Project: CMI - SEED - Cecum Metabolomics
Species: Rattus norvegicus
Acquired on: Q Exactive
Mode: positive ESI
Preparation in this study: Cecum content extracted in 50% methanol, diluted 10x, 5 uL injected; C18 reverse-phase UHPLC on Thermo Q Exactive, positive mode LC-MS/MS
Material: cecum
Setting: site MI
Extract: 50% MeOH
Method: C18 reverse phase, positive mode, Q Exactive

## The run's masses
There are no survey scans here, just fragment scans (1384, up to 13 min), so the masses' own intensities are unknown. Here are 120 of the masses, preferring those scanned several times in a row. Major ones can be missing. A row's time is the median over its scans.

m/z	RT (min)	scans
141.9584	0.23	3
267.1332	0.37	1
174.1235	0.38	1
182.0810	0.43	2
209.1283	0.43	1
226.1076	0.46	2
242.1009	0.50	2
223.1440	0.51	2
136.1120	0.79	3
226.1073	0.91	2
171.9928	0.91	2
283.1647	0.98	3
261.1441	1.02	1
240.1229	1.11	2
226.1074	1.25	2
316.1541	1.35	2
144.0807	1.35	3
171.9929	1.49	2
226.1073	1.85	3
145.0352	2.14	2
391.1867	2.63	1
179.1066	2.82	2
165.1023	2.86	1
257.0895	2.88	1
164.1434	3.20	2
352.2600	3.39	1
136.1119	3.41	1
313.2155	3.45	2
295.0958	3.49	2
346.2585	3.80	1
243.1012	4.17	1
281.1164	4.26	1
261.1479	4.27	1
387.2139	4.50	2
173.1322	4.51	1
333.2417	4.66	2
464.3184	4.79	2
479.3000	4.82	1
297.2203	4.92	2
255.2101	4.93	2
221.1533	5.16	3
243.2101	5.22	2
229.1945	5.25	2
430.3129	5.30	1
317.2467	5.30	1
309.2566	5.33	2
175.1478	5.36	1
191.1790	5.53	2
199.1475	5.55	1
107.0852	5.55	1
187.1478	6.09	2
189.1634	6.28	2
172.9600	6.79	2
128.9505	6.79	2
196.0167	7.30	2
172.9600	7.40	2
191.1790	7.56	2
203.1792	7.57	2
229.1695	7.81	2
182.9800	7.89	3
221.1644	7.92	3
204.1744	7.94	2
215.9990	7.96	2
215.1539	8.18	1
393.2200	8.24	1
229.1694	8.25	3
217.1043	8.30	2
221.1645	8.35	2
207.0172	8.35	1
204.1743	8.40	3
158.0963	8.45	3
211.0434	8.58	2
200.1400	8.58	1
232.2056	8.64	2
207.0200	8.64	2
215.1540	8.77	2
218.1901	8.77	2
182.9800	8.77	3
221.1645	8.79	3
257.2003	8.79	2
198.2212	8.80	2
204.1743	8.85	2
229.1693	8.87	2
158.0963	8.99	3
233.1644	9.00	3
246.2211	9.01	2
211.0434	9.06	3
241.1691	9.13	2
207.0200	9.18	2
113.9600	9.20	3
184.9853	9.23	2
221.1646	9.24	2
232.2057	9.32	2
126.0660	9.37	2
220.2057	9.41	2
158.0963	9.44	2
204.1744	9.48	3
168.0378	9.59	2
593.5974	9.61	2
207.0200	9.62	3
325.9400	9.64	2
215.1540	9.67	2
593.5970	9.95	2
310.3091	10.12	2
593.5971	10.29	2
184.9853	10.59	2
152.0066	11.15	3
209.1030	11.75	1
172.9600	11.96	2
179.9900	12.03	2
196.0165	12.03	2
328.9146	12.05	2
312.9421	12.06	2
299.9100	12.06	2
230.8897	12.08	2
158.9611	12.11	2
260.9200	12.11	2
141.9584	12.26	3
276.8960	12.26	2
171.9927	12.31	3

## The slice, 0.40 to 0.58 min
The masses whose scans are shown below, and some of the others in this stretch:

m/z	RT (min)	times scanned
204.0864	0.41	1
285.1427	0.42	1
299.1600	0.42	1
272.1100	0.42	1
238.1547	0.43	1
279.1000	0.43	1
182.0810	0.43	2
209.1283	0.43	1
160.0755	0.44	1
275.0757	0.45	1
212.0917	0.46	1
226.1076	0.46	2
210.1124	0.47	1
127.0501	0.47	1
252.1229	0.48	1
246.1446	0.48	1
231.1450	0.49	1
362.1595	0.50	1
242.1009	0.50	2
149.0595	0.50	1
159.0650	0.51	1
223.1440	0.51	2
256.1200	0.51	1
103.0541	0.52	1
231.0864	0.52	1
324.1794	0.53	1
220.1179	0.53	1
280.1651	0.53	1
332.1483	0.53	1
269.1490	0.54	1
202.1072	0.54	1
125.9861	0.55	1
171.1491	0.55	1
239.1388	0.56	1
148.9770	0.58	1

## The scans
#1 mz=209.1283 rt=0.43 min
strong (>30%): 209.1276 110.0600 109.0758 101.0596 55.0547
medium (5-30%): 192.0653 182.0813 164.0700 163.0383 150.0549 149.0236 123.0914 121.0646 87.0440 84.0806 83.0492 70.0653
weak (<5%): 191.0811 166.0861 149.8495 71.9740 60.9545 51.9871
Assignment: Best ion formula, uncertain: C11H17N2O2+.
Peak assignments: 55.0547 = C4H7+ (loss of C7H10N2O2); 70.0653 = C4H8N+ (loss of C7H9NO2); 83.0492 = C5H7O+ (loss of C6H10N2O); 84.0806 = C5H10N+ (loss of C6H7NO2); 87.0440 = C4H7O2+ (loss of C7H10N2); 101.0596 = C5H9O2+ (loss of C6H8N2); 109.0758 = C6H9N2+ (loss of C5H8O2); 110.0600 = C6H8NO+ (loss of C5H9NO); 121.0646 = C8H9O+ (loss of C3H8N2O); 123.0914 = C7H11N2+ (loss of C4H6O2); 150.0549 = C8H8NO2+ (loss of C3H9N); 164.0700 = C9H10NO2+ (loss of C2H7N); 166.0861 = C9H12NO2+ (loss of C2H5N); 209.1276 = precursor

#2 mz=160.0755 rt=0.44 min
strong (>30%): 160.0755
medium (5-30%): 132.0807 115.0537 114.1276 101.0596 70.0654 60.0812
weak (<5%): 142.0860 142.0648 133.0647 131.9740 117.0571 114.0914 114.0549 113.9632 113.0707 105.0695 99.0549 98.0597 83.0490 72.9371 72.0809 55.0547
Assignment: Ion C10H10NO+, likely [M+H]+ of C10H9NO; structure open.

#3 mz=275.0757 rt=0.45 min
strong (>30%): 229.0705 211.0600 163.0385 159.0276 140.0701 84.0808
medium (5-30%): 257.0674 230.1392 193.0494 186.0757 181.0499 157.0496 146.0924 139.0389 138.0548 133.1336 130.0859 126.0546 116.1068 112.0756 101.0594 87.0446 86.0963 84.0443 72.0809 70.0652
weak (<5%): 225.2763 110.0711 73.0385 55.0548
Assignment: [M+Na]+ of C10H12N4O4; best candidate, uncertain: Deoxyinosine, O=c1[nH]cnc2c1ncn2C1CC(O)C(CO)O1. This scan alone may not settle the call.
Peak assignments: 55.0548 = C4H7+; 70.0652 = C4H8N+; 72.0809 = C4H10N+; 84.0443 = C4H6NO+ (loss of C6H6N3NaO3); 84.0808 = C5H10N+ (loss of C5H2N3NaO4); 87.0446 = C4H7O2+ (loss of C6H5N4NaO2); 101.0594 = C5H9O2+ (loss of C5H3N4NaO2); 110.0711 = C5H8N3+ (loss of C5H4NNaO4); 112.0756 = C6H10NO+ (loss of C4H2N3NaO3); 126.0546 = C6H8NO2+ (loss of C4H4N3NaO2); 138.0548 = C7H8NO2+ (loss of C3H4N3NaO2); 139.0389 = C7H7O3+ (loss of C3H5N4NaO); 140.0701 = C7H10NO2+ (loss of C3H2N3NaO2); 157.0496 = C7H9O4+ (loss of C3H3N4Na); 159.0276 = C5H4N4NaO+ (loss of C5H8O3); 186.0757 = C8H12NO4+ (loss of C2N3Na)
Structure candidates for C10H12N4O4 [M+Na]+, most likely first: Deoxyinosine, O=c1[nH]cnc2c1ncn2C1CC(O)C(CO)O1, p=0.54; something else, p=0.46

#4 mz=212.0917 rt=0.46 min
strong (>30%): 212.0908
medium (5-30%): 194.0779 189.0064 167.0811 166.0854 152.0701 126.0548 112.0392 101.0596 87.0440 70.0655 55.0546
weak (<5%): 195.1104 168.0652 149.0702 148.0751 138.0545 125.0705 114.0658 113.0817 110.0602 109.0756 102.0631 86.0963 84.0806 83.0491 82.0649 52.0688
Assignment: Ion C10H14NO4+, likely [M+H]+ of C10H13NO4; structure open.
Peak assignments: 55.0546 = C4H7+ (loss of C6H7NO4); 70.0655 = C4H8N+ (loss of C6H6O4); 82.0649 = C5H8N+ (loss of C5H6O4); 83.0491 = C5H7O+ (loss of C5H7NO3); 84.0806 = C5H10N+ (loss of C5H4O4); 87.0440 = C4H7O2+ (loss of C6H7NO2); 101.0596 = C5H9O2+ (loss of C5H5NO2); 110.0602 = C6H8NO+ (loss of C4H6O3); 112.0392 = C5H6NO2+ (loss of C5H8O2); 126.0548 = C6H8NO2+ (loss of C4H6O2); 138.0545 = C7H8NO2+ (loss of C3H6O2); 148.0751 = C9H10NO+ (loss of CH2O2 + H2O); 152.0701 = C8H10NO2+ (loss of C2H4O2); 166.0854 = C9H12NO2+ (loss of CH2O2); 168.0652 = C8H10NO3+ (loss of C2H4O); 212.0908 = precursor

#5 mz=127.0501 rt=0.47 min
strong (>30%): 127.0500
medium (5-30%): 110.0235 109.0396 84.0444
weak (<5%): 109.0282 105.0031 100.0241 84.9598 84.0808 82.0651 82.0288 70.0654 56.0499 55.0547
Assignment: [M+H]+ of C5H6N2O2, probably Thymine, Cc1cnc(O)nc1O. Class: Diazines.
Peak assignments: 55.0547 = C4H7+ (loss of CN2O2); 56.0499 = C3H6N+ (loss of C2HNO2); 82.0288 = C4H4NO+ (loss of CH3NO); 84.0444 = C4H6NO+ (loss of HNCO); 109.0396 = C5H5N2O+ (loss of H2O); 110.0235 = C5H4NO2+ (loss of NH3); 127.0500 = precursor
Structure candidates for C5H6N2O2 [M+H]+, most likely first: Thymine, Cc1cnc(O)nc1O, p=0.88; something else, p=0.12

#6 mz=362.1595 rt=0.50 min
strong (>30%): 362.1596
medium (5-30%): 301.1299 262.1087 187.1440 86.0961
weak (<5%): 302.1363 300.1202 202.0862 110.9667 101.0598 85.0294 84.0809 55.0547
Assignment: By mass alone: 101.0598 C5H9O2+, 86.0961 C5H12N+, 84.0809 C5H10N+, 55.0547 C4H7+. Commonly read as 86.0961 (leucine or isoleucine immonium), though other structures fit.

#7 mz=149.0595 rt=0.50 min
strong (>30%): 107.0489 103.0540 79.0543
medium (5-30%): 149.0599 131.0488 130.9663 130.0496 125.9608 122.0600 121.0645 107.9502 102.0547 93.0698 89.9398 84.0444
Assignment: Ion C9H9O2+, likely [M+H]+ of C9H8O2; structure open.
Peak assignments: 79.0543 = C6H7+ (loss of C3H2O2); 93.0698 = C7H9+ (loss of C2O2); 103.0540 = C8H7+ (loss of CH2O2); 107.0489 = C7H7O+ (loss of C2H2O); 121.0645 = C8H9O+ (loss of CO); 131.0488 = C9H7O+ (loss of H2O); 149.0599 = precursor

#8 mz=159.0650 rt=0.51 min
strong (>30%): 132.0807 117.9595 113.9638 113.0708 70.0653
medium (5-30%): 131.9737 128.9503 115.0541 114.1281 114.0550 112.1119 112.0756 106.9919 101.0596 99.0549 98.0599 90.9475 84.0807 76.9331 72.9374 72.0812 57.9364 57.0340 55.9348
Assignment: By mass alone: 114.0550 C5H8NO2+, 113.0708 C5H9N2O+, 101.0596 C5H9O2+, 99.0549 C4H7N2O+, 98.0599 C5H8NO+, 57.0340 C3H5O+.

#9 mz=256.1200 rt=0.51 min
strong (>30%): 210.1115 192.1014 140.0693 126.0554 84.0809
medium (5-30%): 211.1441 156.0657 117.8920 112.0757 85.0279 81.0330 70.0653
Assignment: By mass alone: 156.0657 C7H10NO3+, 126.0554 C6H8NO2+, 112.0757 C6H10NO+, 84.0809 C5H10N+, 81.0330 C5H5O+, 70.0653 C4H8N+. Commonly read as 84.0809 (lysine or pipecolate immonium), 70.0653 (proline immonium), though other structures fit.

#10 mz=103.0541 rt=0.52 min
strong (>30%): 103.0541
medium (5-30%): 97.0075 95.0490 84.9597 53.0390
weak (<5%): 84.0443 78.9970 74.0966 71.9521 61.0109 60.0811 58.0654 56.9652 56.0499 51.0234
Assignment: The ion is C8H7+. This scan alone may not settle the call.

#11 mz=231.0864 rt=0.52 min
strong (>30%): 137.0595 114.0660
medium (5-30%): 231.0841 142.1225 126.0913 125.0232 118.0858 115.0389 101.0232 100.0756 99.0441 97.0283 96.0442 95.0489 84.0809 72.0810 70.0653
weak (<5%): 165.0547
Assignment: By mass alone: 126.0913 C7H12NO+, 125.0232 C6H5O3+, 115.0389 C5H7O3+, 114.0660 C4H8N3O+, 101.0232 C4H5O3+, 100.0756 C5H10NO+, 99.0441 C5H7O2+, 97.0283 C5H5O2+, 96.0442 C5H6NO+, 95.0489 C6H7O+, 84.0809 C5H10N+, 72.0810 C4H10N+, 70.0653 C4H8N+. Commonly read as 84.0809 (lysine or pipecolate immonium), though other structures fit.

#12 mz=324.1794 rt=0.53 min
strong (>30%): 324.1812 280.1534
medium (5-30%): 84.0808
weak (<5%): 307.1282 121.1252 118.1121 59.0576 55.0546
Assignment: Best ion formula, uncertain: C17H26NO5+.
Peak assignments: 55.0546 = C4H7+; 84.0808 = C5H10N+; 280.1534 = C15H22NO4+ (loss of C2H4O); 324.1812 = precursor

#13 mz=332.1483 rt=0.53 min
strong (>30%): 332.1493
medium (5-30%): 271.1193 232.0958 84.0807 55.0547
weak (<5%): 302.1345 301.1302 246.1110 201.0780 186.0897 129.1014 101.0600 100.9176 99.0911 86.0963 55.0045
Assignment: The ion is C18H22NO5+. This scan alone may not settle the call.
Peak assignments: 55.0547 = C4H7+; 84.0807 = C5H10N+; 86.0963 = C5H12N+; 101.0600 = C5H9O2+; 201.0780 = C12H11NO2+•; 232.0958 = C13H14NO3+ (loss of C5H8O2); 271.1193 = C16H17NO3+•; 301.1302 = C17H19NO4+•; 332.1493 = precursor

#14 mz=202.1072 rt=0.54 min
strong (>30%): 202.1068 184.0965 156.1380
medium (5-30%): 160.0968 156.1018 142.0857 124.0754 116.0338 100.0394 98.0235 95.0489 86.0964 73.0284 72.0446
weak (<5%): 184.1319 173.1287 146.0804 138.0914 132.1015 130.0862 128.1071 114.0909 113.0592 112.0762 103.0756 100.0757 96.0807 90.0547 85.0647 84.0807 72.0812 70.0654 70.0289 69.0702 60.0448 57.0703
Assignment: [M+H-H2O]+ of C9H17NO5, probably pantothenic acid, CC(C)(CO)C(O)C(=O)NCCC(=O)O. Class: Organooxygen compounds.
Peak assignments: 57.0703 = C4H9+ (loss of C5H7NO4); 60.0448 = C2H6NO+ (loss of C7H10O3); 69.0702 = C5H9+ (loss of C4H7NO4); 70.0289 = C3H4NO+ (loss of C6H12O3); 70.0654 = C4H8N+ (loss of C5H8O4); 72.0446 = C3H6NO+ (loss of C6H10O3); 72.0812 = C4H10N+ (loss of C5H6O4); 73.0284 = C3H5O2+ (loss of C6H11NO2); 84.0807 = C5H10N+ (loss of C4H6O4); 85.0647 = C5H9O+ (loss of C4H7NO3); 86.0964 = C5H12N+ (loss of C4H4O4); 90.0547 = C3H8NO2+ (loss of C6H8O2); 95.0489 = C6H7O+ (loss of C3H9NO3); 96.0807 = C6H10N+ (loss of C3H6O4); 98.0235 = C4H4NO2+ (loss of C5H12O2); 100.0394 = C4H6NO2+ (loss of C5H10O2); 100.0757 = C5H10NO+ (loss of C4H6O3); 103.0756 = C5H11O2+ (piece *C(O)C(C)(C)CO); 112.0762 = C6H10NO+ (loss of C3H6O3); 113.0592 = C6H9O2+ (loss of C3H7NO2); 114.0909 = C6H12NO+ (loss of C3H4O3); 116.0338 = C4H6NO3+ (piece *C(=O)NCCC(=O)O); 124.0754 = C7H10NO+ (loss of C2H6O3); 128.1071 = C7H14NO+ (loss of C2H2O3); 130.0862 = C6H12NO2+ (loss of C3H4O2); 132.1015 = C6H14NO2+ (loss of C3H2O2); 138.0914 = C8H12NO+ (loss of CH2O2 + H2O); 142.0857 = C7H12NO2+ (loss of C2H4O2); 146.0804 = C6H12NO3+ (piece *NC(=O)C(O)C(C)(C)CO); 156.1018 = C8H14NO2+ (loss of CH2O2); 160.0968 = C7H14NO3+ (loss of C2H2O); 184.0965 = C9H14NO3+ (loss of H2O); 202.1068 = precursor
Structure candidates for C9H17NO5 [M+H-H2O]+, most likely first: pantothenic acid, CC(C)(CO)C(O)C(=O)NCCC(=O)O, p=0.89; something else, p=0.11

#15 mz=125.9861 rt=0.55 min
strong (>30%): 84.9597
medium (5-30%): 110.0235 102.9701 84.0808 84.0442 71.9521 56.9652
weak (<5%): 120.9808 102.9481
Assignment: Probably not a sample metabolite as such: calcium adduct ion, CaC3H4NO2+.

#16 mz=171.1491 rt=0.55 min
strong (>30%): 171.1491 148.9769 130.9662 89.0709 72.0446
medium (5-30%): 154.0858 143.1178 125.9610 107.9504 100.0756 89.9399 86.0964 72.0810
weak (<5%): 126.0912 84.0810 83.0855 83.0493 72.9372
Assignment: Best ion formula, uncertain: C9H19N2O+.

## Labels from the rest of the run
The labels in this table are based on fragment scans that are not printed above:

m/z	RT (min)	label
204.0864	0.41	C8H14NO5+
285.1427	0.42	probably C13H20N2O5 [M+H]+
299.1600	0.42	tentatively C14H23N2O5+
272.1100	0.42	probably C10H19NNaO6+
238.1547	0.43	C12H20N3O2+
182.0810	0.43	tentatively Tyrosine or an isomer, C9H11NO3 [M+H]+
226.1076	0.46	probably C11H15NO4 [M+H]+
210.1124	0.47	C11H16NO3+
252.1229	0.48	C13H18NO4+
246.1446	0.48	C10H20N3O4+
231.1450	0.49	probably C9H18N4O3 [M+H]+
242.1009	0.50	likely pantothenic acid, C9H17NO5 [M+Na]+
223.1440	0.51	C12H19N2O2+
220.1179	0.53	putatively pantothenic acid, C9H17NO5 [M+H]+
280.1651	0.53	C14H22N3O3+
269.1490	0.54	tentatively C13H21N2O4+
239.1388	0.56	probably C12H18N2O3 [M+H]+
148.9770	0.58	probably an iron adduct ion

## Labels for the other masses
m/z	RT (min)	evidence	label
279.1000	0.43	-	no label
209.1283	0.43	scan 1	tentatively C11H17N2O2+
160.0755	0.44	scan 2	probably C10H9NO [M+H]+
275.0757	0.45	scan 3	tentatively Deoxyinosine, C10H12N4O4 [M+Na]+
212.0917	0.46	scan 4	probably C10H13NO4 [M+H]+
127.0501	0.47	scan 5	likely Thymine, C5H6N2O2 [M+H]+
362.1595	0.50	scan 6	no label
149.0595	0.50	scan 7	probably C9H8O2 [M+H]+
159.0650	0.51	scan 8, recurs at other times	no label (perhaps background, or a peak's tail)
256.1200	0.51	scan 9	no label
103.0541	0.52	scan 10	probably C8H7+
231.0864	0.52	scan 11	no label
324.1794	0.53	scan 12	tentatively C17H26NO5+
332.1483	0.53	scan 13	probably C18H22NO5+
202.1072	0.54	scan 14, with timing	probably [M+H-H2O]+ of the molecule that gives 220.1179 (putatively pantothenic acid)
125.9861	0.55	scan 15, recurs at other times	probably a calcium adduct ion (perhaps background, or a peak's tail)
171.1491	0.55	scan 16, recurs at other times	tentatively C9H19N2O+ (perhaps background, or a peak's tail)

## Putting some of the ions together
- At 0.53 min, 2 masses probably come from one molecule, putatively pantothenic acid (C9H17NO5): 220.1179 [M+H]+ and 202.1072 [M+H-H2O]+.